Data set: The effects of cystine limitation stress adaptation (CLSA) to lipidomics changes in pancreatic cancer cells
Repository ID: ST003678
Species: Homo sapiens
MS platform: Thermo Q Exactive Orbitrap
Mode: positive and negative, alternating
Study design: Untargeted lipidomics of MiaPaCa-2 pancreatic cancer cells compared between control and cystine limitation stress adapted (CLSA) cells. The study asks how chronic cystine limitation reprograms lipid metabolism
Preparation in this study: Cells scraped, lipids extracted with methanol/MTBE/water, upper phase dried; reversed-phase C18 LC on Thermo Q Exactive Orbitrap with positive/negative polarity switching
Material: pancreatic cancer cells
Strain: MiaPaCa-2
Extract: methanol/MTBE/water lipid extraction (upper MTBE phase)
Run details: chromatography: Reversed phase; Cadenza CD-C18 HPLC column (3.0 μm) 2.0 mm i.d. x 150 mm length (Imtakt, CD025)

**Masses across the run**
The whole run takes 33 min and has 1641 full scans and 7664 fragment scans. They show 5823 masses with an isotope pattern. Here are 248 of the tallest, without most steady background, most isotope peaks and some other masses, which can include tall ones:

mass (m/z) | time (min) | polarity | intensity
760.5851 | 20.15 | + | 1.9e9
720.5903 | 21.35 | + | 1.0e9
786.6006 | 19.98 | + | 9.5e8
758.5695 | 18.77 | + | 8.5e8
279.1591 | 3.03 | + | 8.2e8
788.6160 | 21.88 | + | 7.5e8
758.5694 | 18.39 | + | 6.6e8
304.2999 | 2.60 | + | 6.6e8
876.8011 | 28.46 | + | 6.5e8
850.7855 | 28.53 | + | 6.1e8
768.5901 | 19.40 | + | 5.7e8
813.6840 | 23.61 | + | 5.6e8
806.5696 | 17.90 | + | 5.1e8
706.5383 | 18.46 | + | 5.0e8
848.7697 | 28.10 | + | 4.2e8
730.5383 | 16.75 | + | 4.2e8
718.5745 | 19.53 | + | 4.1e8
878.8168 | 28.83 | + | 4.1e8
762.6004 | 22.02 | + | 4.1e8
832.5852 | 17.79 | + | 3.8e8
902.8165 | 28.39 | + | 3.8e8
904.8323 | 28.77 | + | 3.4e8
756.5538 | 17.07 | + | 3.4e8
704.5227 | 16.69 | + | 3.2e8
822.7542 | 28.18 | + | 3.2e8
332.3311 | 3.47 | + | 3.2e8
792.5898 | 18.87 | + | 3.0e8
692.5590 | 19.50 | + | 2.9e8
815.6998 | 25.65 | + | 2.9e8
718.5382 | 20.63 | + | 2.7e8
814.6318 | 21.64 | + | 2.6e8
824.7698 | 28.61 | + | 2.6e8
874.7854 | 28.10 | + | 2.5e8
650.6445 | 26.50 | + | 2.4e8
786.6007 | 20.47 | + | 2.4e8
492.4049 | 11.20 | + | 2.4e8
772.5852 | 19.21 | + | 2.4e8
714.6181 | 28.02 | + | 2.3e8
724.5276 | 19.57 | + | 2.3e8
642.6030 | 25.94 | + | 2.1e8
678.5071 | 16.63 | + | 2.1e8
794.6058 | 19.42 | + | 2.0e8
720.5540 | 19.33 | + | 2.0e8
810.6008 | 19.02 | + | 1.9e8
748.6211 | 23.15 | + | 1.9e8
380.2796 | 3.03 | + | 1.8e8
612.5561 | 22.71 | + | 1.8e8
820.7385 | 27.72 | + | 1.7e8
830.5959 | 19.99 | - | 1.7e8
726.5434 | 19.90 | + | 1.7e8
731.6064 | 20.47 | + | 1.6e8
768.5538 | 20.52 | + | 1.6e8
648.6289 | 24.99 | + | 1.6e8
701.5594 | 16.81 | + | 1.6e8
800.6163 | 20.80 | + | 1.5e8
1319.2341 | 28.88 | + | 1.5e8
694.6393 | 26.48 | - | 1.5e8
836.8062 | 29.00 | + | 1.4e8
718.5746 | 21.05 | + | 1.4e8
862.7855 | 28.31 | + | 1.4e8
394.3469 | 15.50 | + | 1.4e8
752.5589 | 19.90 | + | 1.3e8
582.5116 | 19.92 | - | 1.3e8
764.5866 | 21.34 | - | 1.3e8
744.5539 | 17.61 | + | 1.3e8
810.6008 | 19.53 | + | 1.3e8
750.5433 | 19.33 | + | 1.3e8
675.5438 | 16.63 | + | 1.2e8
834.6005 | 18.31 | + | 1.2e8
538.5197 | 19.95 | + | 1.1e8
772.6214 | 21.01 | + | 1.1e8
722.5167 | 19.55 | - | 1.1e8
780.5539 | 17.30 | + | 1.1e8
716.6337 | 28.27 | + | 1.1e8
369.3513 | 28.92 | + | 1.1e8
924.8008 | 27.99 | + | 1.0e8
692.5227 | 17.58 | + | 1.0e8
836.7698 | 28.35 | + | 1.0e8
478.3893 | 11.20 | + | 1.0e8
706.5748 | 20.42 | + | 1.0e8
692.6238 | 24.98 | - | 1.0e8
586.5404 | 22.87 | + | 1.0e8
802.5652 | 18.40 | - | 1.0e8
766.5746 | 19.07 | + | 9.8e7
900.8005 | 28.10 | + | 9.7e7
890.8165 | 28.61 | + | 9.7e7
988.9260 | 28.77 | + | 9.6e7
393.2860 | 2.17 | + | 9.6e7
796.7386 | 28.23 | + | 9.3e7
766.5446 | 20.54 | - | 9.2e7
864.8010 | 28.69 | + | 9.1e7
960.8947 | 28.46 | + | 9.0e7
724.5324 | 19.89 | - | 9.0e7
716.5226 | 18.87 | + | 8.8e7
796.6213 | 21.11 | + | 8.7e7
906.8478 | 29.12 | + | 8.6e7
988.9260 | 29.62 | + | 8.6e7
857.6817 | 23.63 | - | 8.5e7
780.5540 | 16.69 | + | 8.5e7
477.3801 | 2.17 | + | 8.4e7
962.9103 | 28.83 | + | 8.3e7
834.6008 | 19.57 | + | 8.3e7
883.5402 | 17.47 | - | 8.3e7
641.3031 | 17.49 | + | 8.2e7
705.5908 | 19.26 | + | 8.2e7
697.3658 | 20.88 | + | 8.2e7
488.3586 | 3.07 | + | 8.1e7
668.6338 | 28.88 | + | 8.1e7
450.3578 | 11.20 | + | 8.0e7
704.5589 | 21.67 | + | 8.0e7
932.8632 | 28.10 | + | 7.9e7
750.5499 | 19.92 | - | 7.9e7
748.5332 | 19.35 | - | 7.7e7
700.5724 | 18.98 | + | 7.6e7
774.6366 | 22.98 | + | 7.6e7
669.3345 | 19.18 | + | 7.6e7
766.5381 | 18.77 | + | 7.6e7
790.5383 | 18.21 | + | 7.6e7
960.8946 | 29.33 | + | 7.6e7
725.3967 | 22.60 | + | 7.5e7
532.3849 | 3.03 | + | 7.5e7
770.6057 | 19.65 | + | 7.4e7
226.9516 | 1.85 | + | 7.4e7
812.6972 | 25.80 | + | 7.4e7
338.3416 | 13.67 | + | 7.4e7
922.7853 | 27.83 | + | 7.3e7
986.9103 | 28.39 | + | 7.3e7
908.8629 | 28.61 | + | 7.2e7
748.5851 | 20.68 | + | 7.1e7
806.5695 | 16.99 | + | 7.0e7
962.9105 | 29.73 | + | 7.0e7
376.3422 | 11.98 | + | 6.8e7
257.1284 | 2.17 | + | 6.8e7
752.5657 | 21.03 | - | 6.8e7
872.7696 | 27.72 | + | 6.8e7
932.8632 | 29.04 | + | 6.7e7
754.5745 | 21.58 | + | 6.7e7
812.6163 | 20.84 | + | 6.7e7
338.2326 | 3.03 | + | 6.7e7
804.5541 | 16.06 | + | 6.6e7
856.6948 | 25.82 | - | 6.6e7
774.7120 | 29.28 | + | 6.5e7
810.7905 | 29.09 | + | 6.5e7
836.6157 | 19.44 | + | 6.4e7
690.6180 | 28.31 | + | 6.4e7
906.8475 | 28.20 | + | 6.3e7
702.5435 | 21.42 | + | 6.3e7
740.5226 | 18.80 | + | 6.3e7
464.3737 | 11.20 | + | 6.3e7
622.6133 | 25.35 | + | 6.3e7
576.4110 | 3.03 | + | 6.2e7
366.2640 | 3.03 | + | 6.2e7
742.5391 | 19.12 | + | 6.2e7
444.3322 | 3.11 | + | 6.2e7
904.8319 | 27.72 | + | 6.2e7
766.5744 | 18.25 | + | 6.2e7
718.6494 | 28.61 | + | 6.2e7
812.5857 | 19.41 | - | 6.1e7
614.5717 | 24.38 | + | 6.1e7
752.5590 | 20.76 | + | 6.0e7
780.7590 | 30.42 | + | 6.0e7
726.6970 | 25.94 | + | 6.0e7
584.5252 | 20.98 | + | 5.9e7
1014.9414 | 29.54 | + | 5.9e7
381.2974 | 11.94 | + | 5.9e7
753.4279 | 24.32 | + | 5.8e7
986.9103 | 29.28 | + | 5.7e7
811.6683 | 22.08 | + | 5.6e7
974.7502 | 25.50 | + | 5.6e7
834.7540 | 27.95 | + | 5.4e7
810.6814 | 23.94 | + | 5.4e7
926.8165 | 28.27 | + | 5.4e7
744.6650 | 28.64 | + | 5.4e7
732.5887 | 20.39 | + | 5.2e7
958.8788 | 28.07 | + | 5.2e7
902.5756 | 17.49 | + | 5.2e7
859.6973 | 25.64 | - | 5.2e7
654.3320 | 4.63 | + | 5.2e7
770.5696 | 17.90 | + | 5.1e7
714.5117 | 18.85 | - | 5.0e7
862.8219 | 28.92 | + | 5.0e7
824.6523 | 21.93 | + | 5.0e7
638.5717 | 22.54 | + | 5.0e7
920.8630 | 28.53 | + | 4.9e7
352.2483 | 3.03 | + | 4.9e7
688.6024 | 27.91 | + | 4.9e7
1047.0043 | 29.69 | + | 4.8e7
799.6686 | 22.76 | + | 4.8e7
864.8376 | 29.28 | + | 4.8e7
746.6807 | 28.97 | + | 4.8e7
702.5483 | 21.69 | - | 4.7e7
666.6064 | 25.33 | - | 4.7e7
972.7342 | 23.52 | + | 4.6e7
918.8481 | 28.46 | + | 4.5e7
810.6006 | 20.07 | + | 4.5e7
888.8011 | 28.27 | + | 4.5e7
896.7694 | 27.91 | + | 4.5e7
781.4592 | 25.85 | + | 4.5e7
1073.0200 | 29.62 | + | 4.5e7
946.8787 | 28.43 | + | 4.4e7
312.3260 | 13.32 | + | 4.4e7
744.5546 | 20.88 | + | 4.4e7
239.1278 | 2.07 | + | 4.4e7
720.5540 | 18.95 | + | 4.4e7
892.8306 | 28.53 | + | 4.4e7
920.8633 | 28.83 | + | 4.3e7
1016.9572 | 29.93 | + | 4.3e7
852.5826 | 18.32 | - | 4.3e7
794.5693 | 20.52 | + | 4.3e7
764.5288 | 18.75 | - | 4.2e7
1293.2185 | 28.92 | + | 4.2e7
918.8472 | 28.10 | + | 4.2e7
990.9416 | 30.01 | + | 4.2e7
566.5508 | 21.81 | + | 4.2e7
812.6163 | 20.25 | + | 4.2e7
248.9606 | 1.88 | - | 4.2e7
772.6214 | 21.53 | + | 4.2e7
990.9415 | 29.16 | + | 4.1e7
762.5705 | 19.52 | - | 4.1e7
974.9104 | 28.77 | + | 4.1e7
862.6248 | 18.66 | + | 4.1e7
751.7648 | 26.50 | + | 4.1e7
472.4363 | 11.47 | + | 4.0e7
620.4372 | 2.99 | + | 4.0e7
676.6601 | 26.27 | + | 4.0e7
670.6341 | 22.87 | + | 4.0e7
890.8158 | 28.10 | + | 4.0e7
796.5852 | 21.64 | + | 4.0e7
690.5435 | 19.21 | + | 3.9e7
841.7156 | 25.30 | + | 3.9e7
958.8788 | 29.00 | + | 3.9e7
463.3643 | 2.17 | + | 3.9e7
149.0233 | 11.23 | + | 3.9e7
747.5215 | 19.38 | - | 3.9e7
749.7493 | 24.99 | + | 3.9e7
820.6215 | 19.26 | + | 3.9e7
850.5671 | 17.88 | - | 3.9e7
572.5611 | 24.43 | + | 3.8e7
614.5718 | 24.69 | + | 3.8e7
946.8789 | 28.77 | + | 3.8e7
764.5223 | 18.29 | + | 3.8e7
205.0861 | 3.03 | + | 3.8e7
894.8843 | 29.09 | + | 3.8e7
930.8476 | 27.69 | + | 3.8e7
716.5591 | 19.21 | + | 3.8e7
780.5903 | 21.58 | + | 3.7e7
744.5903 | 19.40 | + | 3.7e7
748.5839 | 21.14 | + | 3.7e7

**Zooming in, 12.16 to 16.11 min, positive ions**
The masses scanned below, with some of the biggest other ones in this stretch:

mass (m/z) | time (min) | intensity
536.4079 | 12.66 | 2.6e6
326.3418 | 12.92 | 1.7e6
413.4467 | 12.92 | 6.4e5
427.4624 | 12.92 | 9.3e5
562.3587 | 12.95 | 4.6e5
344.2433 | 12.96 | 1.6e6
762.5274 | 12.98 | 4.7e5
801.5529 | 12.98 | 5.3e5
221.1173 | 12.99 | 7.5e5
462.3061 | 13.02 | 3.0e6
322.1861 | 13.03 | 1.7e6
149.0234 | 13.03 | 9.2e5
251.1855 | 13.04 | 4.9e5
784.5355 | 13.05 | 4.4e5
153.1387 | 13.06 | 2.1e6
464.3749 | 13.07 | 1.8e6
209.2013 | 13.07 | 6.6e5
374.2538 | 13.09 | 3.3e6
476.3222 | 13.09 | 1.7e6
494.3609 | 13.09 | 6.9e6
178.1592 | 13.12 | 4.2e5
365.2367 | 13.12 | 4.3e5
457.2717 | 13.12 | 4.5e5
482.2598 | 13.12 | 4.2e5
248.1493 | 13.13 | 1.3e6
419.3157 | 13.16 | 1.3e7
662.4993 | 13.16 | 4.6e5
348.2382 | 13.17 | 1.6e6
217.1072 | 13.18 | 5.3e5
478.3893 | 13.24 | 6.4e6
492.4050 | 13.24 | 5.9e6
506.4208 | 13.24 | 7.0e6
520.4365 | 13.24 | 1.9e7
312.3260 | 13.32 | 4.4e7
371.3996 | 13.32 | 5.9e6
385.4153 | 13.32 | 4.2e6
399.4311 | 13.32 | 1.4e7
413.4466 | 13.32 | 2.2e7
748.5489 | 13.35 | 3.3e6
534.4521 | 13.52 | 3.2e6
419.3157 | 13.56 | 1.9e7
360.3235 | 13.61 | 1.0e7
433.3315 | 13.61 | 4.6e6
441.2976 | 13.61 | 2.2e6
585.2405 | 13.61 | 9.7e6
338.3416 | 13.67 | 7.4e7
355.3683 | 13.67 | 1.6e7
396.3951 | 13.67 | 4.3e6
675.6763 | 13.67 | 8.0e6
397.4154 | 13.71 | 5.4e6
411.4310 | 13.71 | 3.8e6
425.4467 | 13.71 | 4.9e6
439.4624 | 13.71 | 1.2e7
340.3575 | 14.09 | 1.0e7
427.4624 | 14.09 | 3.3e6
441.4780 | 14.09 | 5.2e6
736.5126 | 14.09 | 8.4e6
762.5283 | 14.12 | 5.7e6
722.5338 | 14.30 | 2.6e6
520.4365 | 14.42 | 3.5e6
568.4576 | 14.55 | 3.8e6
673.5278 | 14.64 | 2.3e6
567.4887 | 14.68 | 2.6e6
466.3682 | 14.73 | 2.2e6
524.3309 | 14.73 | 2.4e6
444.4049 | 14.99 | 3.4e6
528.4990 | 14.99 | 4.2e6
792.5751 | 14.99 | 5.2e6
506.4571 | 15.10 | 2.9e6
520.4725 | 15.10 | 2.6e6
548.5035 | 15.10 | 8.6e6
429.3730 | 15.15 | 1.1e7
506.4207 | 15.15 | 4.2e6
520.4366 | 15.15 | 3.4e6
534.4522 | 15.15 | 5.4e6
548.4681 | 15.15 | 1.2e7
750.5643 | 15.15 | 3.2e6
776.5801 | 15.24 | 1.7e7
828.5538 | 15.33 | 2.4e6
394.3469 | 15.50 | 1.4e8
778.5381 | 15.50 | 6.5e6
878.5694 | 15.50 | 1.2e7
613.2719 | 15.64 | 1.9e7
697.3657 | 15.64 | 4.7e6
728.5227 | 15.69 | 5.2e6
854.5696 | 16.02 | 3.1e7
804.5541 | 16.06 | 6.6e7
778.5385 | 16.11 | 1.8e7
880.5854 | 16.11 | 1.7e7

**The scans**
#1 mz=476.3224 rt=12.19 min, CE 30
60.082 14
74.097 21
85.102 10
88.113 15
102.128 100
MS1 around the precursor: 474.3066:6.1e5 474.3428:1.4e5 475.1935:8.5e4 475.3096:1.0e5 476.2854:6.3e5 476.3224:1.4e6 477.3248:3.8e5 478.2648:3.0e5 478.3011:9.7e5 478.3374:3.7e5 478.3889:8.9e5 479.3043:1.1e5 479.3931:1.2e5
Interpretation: Formula only (level 4): ion C24H46NO8+; adduct uncertain.
Fragment ions:
85.102: C6H13+

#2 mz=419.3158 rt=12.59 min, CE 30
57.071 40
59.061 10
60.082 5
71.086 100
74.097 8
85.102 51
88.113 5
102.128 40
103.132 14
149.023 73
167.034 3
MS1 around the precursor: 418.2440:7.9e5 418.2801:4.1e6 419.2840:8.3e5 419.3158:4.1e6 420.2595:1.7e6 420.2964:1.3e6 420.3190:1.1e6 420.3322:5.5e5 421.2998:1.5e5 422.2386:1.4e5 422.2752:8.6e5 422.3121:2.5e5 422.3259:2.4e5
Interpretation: C26H43O4+; most likely C26H42O4 as [M+H]+. No structure assigned. The call may need more than this one scan.
Fragment ions:
149.023: C8H5O3+
85.102: C6H13+
71.086: C5H11+
57.071: C4H9+

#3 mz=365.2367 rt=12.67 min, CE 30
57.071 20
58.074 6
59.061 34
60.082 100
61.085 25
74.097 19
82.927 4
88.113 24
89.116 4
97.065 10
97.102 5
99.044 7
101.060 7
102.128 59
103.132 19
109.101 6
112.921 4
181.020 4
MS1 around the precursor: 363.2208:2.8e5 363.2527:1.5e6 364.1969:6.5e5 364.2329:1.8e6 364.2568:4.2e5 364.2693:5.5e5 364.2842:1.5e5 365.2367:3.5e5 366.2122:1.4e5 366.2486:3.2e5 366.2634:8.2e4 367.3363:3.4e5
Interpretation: Ion formula probably C17H34NO7+. What was isolated is the M+1 isotope of that ion.

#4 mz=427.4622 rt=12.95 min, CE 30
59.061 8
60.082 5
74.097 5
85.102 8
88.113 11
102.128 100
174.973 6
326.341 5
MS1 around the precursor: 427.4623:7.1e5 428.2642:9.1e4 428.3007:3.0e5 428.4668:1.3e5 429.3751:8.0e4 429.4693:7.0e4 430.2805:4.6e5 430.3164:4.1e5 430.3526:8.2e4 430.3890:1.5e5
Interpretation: Ion formula probably C27H59N2O+.
Possible structures for C27H55NO [M+NH4]+ (probability):
CCCCCCCCCCCCCCCCCCCCC(=O)NCCCCCC (in silico): 0.12
something else: 0.88
Fragment ions:
326.341: C21H44NO+
102.128: C6H16N+
88.113: C5H14N+
85.102: C6H13+
74.097: C4H12N+
60.082: C3H10N+
59.061: C2H7N2+

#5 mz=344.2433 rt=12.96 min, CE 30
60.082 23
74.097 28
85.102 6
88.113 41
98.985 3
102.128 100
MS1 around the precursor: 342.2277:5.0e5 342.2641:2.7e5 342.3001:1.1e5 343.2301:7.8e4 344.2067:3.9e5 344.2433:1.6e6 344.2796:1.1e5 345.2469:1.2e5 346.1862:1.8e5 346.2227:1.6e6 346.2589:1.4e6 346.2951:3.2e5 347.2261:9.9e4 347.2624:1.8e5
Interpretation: Ion formula probably C18H34NO5+.
Fragment ions:
102.128: C6H16N+
88.113: C5H14N+
85.102: C6H13+
74.097: C4H12N+
60.082: C3H10N+

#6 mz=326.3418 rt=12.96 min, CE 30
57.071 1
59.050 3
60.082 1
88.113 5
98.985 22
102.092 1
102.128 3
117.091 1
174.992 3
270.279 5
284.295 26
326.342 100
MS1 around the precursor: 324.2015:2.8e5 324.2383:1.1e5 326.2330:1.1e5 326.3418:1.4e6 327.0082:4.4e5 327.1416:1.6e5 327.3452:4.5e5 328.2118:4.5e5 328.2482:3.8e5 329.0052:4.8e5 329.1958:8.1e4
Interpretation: C21H44NO+; most likely C21H43NO as [M+H]+. No structure assigned.
Fragment ions:
326.342: precursor
284.295: C18H38NO+
270.279: C17H36NO+
102.128: C6H16N+
88.113: C5H14N+
60.082: C3H10N+
59.050: C3H7O+
57.071: C4H9+

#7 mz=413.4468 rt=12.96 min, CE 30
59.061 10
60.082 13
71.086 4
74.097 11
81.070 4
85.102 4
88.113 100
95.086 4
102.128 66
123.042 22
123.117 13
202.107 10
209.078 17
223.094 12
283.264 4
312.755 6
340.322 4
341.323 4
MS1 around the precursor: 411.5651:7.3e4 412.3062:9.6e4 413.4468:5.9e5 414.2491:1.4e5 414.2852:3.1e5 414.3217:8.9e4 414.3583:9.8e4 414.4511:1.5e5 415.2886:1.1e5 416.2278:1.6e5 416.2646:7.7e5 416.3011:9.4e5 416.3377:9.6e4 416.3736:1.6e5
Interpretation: Tentative formulas, best first: C26H57N2O+, score 0.74. Top candidate: [M+H]+ of C26H56N2O. Assuming C26H57N2O+: peaks explained: 123.117 C9H15+, 102.128 C6H16N+, 88.113 C5H14N+, 74.097 C4H12N+, 60.082 C3H10N+, 59.061 C2H7N2+.

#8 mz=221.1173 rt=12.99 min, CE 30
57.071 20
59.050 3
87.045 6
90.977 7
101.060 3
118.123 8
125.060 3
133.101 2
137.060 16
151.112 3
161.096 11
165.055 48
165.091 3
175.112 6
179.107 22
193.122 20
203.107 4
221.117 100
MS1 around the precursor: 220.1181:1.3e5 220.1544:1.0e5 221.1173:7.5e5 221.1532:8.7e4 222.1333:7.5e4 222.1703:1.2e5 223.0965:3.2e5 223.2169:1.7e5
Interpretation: C13H17O3+; most likely C13H16O3 as [M+H]+. No structure assigned.
Fragment ions:
221.117: precursor
203.107: C13H15O2+
193.122: C12H17O2+
179.107: C11H15O2+
175.112: C12H15O+
165.091: C10H13O2+
165.055: C9H9O3+
161.096: C11H13O+
151.112: C10H15O+
137.060: C8H9O2+
133.101: C10H13+
125.060: C7H9O2+
101.060: C5H9O2+
87.045: C4H7O2+
59.050: C3H7O+
57.071: C4H9+

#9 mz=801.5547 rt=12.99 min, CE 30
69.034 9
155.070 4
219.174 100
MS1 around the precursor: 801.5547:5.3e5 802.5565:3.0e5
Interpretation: [M+NH4]+ of C48H69N3O6; best candidate, uncertain: Irganox 3114, CC(C)(C)c1cc(Cn2c(=O)n(Cc3cc(C(C)(C)C)c(O)c(C(C)(C)C)c3)c(=O)n(Cc3cc(C(C)(C)C)c(O)c(C(C)(C)C)c3)c2=O)cc(C(C)(C)C)c1O.
Possible structures for C48H69N3O6 [M+NH4]+ (probability):
Irganox 3114, CC(C)(C)c1cc(Cn2c(=O)n(Cc3cc(C(C)(C)C)c(O)c(C(C)(C)C)c3)c(=O)n(Cc3cc(C(C)(C)C)c(O)c(C(C)(C)C)c3)c2=O)cc(C(C)(C)C)c1O: 0.53
something else: 0.47
Fragment ions:
219.174: C15H23O+
155.070: C8H11O3+
69.034: C4H5O+

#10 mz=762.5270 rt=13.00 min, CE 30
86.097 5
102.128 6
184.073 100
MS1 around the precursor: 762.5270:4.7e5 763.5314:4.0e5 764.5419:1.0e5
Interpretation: Probably PS 34:1, C40H76NO10P, as [M+H]+.
Fragment ions:
184.073: C5H15NO4P+
102.128: C6H16N+
86.097: C5H12N+

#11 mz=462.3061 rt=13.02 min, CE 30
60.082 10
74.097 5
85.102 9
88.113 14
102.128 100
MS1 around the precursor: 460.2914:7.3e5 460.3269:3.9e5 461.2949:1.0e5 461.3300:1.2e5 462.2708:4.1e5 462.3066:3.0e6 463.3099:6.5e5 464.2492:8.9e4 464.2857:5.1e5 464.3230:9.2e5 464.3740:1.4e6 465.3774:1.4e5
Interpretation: By mass alone: 102.128 C6H16N+, 88.113 C5H14N+, 85.102 C6H13+, 74.097 C4H12N+. Tentative formulas, best first: C23H44NO8+, score 0.86.

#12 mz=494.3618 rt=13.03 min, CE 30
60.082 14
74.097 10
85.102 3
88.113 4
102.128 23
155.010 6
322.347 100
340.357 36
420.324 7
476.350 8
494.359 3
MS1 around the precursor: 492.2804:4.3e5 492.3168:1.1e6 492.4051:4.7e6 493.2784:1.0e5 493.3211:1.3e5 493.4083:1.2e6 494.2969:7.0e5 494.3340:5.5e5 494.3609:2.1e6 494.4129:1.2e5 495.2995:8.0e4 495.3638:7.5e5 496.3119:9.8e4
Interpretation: Probably LPE O-20:1, C25H52NO6P, as [M+H]+.
Fragment ions:
494.359: precursor
476.350: C25H51NO5P+
420.324: C22H47NO4P+
340.357: C22H46NO+
322.347: C22H44N+
155.010: C3H8O5P+
102.128: C6H16N+
74.097: C4H12N+
60.082: C3H10N+

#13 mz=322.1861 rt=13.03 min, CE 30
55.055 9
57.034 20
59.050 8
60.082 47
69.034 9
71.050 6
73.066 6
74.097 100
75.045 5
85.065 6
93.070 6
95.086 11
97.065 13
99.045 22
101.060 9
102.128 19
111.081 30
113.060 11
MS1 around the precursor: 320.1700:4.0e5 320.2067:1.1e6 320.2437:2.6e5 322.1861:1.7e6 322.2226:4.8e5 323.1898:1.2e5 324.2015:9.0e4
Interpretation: Ion formula probably C14H28NO7+.
Fragment ions:
113.060: C6H9O2+
111.081: C7H11O+
101.060: C5H9O2+
99.045: C5H7O2+
97.065: C6H9O+
95.086: C7H11+
93.070: C7H9+
85.065: C5H9O+
75.045: C3H7O2+
73.066: C4H9O+
71.050: C4H7O+
69.034: C4H5O+
59.050: C3H7O+
57.034: C3H5O+
55.055: C4H7+

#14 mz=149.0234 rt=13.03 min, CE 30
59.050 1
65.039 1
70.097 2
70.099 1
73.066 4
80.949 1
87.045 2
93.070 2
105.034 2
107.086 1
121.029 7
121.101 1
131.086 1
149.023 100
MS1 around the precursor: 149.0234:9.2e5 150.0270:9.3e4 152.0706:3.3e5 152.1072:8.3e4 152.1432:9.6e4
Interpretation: Ion formula probably C8H5O3+.

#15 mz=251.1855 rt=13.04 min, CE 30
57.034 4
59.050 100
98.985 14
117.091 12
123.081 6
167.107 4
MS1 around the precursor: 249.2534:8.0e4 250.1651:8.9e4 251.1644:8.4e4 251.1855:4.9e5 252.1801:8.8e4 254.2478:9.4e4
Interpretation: Tentatively Tetrapropylene glycol, CC(O)COC(C)COC(C)COC(C)CO or a related isomer (C12H26O5, [M+H]+).
Possible structures for C12H26O5 [M+H]+ (probability):
Tetrapropylene glycol, CC(O)COC(C)COC(C)COC(C)CO: 0.32
CC(O)COCC(C)OC(C)COCC(C)O: 0.07
1-[2-[2-(2-hydroxypropoxy)propoxy]propoxy]propan-2-ol, CC(O)COCC(C)OCC(C)OCC(C)O: 0.06
3-[3-[3-(3-hydroxypropoxy)propoxy]propoxy]propan-1-ol, OCCCOCCCOCCCOCCCO: 0.04
something else: 0.51
Fragment ions:
123.081: C8H11O+
117.091: C6H13O2+
59.050: C3H7O+
57.034: C3H5O+

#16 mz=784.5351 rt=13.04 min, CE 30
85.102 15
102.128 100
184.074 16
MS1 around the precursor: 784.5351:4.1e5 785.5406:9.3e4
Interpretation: By mass alone: 102.128 C6H16N+, 85.102 C6H13+.

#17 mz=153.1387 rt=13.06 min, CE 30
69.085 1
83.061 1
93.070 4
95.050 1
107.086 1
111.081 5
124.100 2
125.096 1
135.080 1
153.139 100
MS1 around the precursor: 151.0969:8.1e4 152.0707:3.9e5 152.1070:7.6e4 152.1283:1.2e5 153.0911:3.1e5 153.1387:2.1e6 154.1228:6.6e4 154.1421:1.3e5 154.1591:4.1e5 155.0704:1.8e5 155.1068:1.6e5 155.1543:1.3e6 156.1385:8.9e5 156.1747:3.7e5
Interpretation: Ion formula probably C9H17N2+.

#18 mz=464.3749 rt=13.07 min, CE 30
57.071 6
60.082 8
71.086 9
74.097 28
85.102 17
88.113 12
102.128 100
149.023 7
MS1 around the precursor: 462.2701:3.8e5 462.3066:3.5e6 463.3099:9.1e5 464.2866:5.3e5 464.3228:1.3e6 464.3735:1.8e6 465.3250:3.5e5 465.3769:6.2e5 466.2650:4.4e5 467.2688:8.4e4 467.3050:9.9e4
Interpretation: Composition C28H50NO4+; not identified further. This scan alone may not settle the call. The spectrum may be mixed.
Fragment ions:
149.023: C8H5O3+
85.102: C6H13+
71.086: C5H11+
57.071: C4H9+

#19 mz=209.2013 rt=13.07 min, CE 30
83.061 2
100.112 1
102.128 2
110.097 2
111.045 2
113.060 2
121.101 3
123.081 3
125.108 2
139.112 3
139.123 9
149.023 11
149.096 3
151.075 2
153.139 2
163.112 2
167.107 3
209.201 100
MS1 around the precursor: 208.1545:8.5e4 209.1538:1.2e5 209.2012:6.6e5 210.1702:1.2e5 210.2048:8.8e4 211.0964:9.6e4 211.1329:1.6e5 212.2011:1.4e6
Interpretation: Ion formula probably C13H25N2+. The call may need more than this one scan.

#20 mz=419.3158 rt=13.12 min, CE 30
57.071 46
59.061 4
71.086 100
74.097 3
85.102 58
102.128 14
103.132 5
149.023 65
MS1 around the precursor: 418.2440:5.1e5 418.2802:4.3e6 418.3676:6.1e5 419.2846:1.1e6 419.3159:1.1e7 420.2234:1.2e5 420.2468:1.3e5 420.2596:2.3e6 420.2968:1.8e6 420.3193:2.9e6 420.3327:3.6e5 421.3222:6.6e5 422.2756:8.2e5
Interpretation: By mass alone: 102.128 C6H16N+, 85.102 C6H13+, 71.086 C5H11+.

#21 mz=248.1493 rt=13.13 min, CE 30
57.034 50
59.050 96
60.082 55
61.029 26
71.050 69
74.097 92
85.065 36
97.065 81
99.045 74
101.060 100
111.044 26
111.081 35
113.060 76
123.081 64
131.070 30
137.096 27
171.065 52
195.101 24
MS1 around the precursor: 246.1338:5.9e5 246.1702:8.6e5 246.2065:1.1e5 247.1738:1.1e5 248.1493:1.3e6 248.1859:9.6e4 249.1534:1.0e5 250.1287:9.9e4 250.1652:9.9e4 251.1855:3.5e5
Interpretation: Ion formula probably C11H22NO5+.
Fragment ions:
195.101: C11H15O3+
171.065: C8H11O4+
137.096: C9H13O+
131.070: C6H11O3+
123.081: C8H11O+
113.060: C6H9O2+
111.081: C7H11O+
111.044: C6H7O2+
101.060: C5H9O2+
99.045: C5H7O2+
97.065: C6H9O+
85.065: C5H9O+
71.050: C4H7O+
61.029: C2H5O2+
59.050: C3H7O+
57.034: C3H5O+

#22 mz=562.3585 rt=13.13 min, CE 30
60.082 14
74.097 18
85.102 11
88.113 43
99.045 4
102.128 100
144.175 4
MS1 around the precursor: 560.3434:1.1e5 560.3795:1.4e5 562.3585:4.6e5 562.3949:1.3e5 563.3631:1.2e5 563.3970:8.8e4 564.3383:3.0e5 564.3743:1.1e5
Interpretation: Tentative formulas, best first: C28H52NO10+, score 0.81. Assuming C28H52NO10+: assigned ions: 99.045 C5H7O2+, 85.102 C6H13+.

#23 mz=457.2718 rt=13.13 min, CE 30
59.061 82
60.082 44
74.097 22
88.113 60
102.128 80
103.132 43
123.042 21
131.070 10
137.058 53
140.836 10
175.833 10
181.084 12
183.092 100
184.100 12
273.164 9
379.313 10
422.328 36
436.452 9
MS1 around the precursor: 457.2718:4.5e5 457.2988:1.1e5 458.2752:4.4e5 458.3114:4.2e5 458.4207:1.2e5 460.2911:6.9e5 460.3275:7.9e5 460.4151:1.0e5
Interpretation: This mass peaks at the same time as that of scan 2, and the two masses fit one molecule, C26H42O4, as [M+H]+ there and [M+K]+ here. From this scan alone: By mass alone: 102.128 C6H16N+, 88.113 C5H14N+, 74.097 C4H12N+, 60.082 C3H10N+.

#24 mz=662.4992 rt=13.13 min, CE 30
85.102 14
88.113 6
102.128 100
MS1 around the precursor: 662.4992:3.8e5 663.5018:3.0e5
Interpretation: By mass alone: 102.128 C6H16N+, 88.113 C5H14N+, 85.102 C6H13+.

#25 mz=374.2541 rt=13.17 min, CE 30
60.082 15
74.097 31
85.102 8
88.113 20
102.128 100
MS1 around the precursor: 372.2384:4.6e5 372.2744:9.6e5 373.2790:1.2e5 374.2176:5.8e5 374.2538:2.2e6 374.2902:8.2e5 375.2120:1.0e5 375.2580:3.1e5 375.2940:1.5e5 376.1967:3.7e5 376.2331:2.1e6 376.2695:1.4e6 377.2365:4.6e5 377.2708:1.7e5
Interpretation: Ion formula probably C19H36NO6+.
Fragment ions:
102.128: C6H16N+
88.113: C5H14N+
85.102: C6H13+
74.097: C4H12N+
60.082: C3H10N+

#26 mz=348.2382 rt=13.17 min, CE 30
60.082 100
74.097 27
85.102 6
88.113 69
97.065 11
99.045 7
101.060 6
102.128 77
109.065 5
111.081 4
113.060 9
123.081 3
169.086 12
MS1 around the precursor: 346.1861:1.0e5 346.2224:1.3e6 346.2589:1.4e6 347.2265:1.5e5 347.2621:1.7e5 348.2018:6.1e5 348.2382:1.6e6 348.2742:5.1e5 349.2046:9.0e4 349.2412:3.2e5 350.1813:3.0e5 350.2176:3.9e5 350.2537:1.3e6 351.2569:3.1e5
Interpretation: Ion formula probably C17H34NO6+.
Fragment ions:
169.086: C9H13O3+
113.060: C6H9O2+
109.065: C7H9O+
101.060: C5H9O2+
99.045: C5H7O2+
97.065: C6H9O+
85.102: C6H13+

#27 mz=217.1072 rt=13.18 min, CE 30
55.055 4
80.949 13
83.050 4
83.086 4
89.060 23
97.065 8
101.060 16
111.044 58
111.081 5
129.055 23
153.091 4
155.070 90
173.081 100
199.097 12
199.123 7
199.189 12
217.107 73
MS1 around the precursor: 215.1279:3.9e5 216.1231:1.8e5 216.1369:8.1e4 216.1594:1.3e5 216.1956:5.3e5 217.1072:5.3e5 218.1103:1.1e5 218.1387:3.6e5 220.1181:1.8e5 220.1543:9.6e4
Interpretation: Tentatively Lactone G (AA-DEG), O=C1CCCCC(=O)OCCOCCO1 or a related isomer (C10H16O5, [M+H]+).
Possible structures for C10H16O5 [M+H]+ (probability):
Lactone G (AA-DEG), O=C1CCCCC(=O)OCCOCCO1: 0.30
something else: 0.70
Fragment ions:
217.107: precursor
199.097: C10H15O4+
173.081: C8H13O4+
155.070: C8H11O3+
129.055: C6H9O3+
111.081: C7H11O+
111.044: C6H7O2+
101.060: C5H9O2+
97.065: C6H9O+
89.060: C4H9O2+
83.050: C5H7O+
55.055: C4H7+

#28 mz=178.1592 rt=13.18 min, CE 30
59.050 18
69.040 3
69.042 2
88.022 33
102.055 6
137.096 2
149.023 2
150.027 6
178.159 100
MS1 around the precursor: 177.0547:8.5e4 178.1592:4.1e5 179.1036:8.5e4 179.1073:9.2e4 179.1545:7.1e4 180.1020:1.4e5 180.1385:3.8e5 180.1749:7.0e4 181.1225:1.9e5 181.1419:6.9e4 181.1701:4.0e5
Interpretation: Ion formula probably C12H20N+. The call may need more than this one scan.

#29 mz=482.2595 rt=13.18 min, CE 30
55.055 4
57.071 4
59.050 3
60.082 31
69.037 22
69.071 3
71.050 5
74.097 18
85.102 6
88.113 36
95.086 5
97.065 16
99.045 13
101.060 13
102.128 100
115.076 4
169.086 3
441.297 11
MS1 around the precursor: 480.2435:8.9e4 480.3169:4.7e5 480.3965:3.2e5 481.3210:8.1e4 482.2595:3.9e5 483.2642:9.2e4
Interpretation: Composition C21H40NO11+; not identified further.
Fragment ions:
115.076: C6H11O2+
101.060: C5H9O2+
99.045: C5H7O2+
97.065: C6H9O+
95.086: C7H11+
85.102: C6H13+
71.050: C4H7O+
55.055: C4H7+

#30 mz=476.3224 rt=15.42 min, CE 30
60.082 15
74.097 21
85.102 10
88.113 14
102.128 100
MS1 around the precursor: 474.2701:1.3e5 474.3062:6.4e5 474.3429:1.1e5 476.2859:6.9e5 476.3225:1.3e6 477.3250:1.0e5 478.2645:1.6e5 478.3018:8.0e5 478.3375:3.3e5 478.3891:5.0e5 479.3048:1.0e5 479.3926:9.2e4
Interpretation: Tentative formulas, best first: C24H46NO8+, score 0.86. Assuming C24H46NO8+: peaks explained: 102.128 C6H16N+, 88.113 C5H14N+, 85.102 C6H13+, 74.097 C4H12N+, 60.082 C3H10N+.

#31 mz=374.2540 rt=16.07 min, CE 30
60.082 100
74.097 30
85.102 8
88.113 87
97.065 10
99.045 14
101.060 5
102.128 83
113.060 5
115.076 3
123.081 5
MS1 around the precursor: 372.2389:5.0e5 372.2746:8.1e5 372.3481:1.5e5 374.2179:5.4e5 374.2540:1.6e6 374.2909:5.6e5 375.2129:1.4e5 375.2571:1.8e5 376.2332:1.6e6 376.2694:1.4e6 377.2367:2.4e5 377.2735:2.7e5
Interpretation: Ion formula probably C19H36NO6+.
Fragment ions:
123.081: C8H11O+
113.060: C6H9O2+
102.128: C6H16N+
101.060: C5H9O2+
99.045: C5H7O2+
97.065: C6H9O+
88.113: C5H14N+
85.102: C6H13+
74.097: C4H12N+
60.082: C3H10N+

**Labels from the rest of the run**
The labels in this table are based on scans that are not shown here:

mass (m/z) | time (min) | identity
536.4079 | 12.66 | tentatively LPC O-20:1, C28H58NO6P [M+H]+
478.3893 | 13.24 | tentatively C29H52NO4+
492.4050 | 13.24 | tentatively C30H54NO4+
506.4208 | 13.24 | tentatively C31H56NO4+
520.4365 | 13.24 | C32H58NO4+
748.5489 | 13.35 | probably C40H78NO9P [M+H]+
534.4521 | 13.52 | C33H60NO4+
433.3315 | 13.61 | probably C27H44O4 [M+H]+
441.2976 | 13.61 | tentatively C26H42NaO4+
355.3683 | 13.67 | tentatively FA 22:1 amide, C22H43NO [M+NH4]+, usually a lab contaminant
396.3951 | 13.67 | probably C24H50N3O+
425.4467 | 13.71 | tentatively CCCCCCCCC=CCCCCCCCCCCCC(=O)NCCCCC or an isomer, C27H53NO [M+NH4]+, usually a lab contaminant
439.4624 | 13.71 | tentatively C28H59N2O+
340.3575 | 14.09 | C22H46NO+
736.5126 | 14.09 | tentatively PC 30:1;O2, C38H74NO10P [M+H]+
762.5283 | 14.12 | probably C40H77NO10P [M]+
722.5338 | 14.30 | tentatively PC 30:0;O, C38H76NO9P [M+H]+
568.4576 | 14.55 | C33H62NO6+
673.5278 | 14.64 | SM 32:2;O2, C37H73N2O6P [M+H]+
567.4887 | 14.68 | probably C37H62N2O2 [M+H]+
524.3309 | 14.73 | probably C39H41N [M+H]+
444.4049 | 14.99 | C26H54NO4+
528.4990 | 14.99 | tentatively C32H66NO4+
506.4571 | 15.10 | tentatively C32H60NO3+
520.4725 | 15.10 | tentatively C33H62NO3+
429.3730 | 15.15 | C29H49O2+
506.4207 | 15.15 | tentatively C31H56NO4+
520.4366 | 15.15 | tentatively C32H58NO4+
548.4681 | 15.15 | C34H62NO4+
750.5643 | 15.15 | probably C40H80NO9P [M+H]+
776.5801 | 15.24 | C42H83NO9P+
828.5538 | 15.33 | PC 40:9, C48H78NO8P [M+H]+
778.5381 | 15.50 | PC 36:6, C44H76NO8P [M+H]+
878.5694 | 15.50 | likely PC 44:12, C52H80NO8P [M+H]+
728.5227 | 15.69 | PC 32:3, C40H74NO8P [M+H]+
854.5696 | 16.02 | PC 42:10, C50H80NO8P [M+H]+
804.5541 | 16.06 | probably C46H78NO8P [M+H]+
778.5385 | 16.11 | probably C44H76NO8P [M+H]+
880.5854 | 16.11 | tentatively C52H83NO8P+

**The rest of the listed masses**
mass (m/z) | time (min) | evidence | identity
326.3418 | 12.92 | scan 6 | probably C21H43NO [M+H]+
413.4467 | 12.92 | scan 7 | unknown
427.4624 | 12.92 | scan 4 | tentatively C27H59N2O+
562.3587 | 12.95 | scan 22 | unknown
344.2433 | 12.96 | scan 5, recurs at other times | tentatively C18H34NO5+ (perhaps background, or a peak's tail)
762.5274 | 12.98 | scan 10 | likely PS 34:1, C40H76NO10P [M+H]+
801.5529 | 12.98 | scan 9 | tentatively Irganox 3114, C48H69N3O6 [M+NH4]+, usually a lab contaminant
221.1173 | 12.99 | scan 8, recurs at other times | probably C13H16O3 [M+H]+ (perhaps background, or a peak's tail)
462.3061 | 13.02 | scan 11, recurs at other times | unknown (perhaps background, or a peak's tail)
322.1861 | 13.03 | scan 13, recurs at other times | tentatively C14H28NO7+ (perhaps background, or a peak's tail)
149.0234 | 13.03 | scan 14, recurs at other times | tentatively C8H5O3+ (perhaps background, or a peak's tail)
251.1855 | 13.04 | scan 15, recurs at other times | tentatively Tetrapropylene glycol or an isomer, C12H26O5 [M+H]+, usually a lab contaminant (perhaps background, or a peak's tail)
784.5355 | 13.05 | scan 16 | unknown
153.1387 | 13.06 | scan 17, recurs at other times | tentatively C9H17N2+ (perhaps background, or a peak's tail)
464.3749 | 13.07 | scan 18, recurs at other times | probably C28H50NO4+ (the spectrum may be mixed) (perhaps background, or a peak's tail)
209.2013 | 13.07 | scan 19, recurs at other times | tentatively C13H25N2+ (perhaps background, or a peak's tail)
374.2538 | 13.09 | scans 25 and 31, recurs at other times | tentatively C19H36NO6+ (perhaps background, or a peak's tail)
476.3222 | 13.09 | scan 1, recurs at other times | C24H46NO8+ (perhaps background, or a peak's tail)
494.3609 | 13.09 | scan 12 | likely LPE O-20:1, C25H52NO6P [M+H]+
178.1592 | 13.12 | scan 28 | tentatively C12H20N+
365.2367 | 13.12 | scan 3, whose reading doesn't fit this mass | unknown
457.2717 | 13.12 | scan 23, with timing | probably [M+K]+ of the molecule that gives 419.3157 (C26H42O4)
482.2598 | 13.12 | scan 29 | C21H40NO11+
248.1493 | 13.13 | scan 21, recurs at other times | tentatively C11H22NO5+ (perhaps background, or a peak's tail)
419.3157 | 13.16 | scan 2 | probably C26H42O4 [M+H]+
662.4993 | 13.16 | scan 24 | unknown
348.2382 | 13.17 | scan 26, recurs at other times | tentatively C17H34NO6+ (perhaps background, or a peak's tail)
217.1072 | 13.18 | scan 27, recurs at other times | tentatively Lactone G (AA-DEG) or an isomer, C10H16O5 [M+H]+, usually a lab contaminant (perhaps background, or a peak's tail)
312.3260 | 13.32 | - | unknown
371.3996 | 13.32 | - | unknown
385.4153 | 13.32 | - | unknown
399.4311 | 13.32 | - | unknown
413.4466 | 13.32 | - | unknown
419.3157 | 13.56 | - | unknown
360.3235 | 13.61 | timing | probably [M+Na]+ of the molecule that gives 355.3683 (tentatively FA 22:1 amide), usually a lab contaminant
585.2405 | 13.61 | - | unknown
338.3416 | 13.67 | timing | probably [M+H]+ of the molecule that gives 355.3683 (tentatively FA 22:1 amide), usually a lab contaminant
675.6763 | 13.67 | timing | probably [2M+H]+ of the molecule that gives 355.3683 (tentatively FA 22:1 amide), usually a lab contaminant
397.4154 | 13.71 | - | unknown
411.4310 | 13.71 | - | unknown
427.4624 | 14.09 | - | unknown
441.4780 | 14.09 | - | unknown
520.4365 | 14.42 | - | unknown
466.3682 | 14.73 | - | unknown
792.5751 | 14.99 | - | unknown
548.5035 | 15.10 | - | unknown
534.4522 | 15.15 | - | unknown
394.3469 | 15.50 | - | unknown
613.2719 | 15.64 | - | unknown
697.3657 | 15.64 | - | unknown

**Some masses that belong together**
- At 13.16 min, 2 masses probably come from one molecule, C26H42O4: 419.3157 [M+H]+ and 457.2717 [M+K]+.
- At 13.67 min, 4 masses probably come from one molecule, tentatively FA 22:1 amide (C22H43NO), usually a lab contaminant: 355.3683 [M+NH4]+, 338.3416 [M+H]+, 360.3235 [M+Na]+ and 675.6763 [2M+H]+.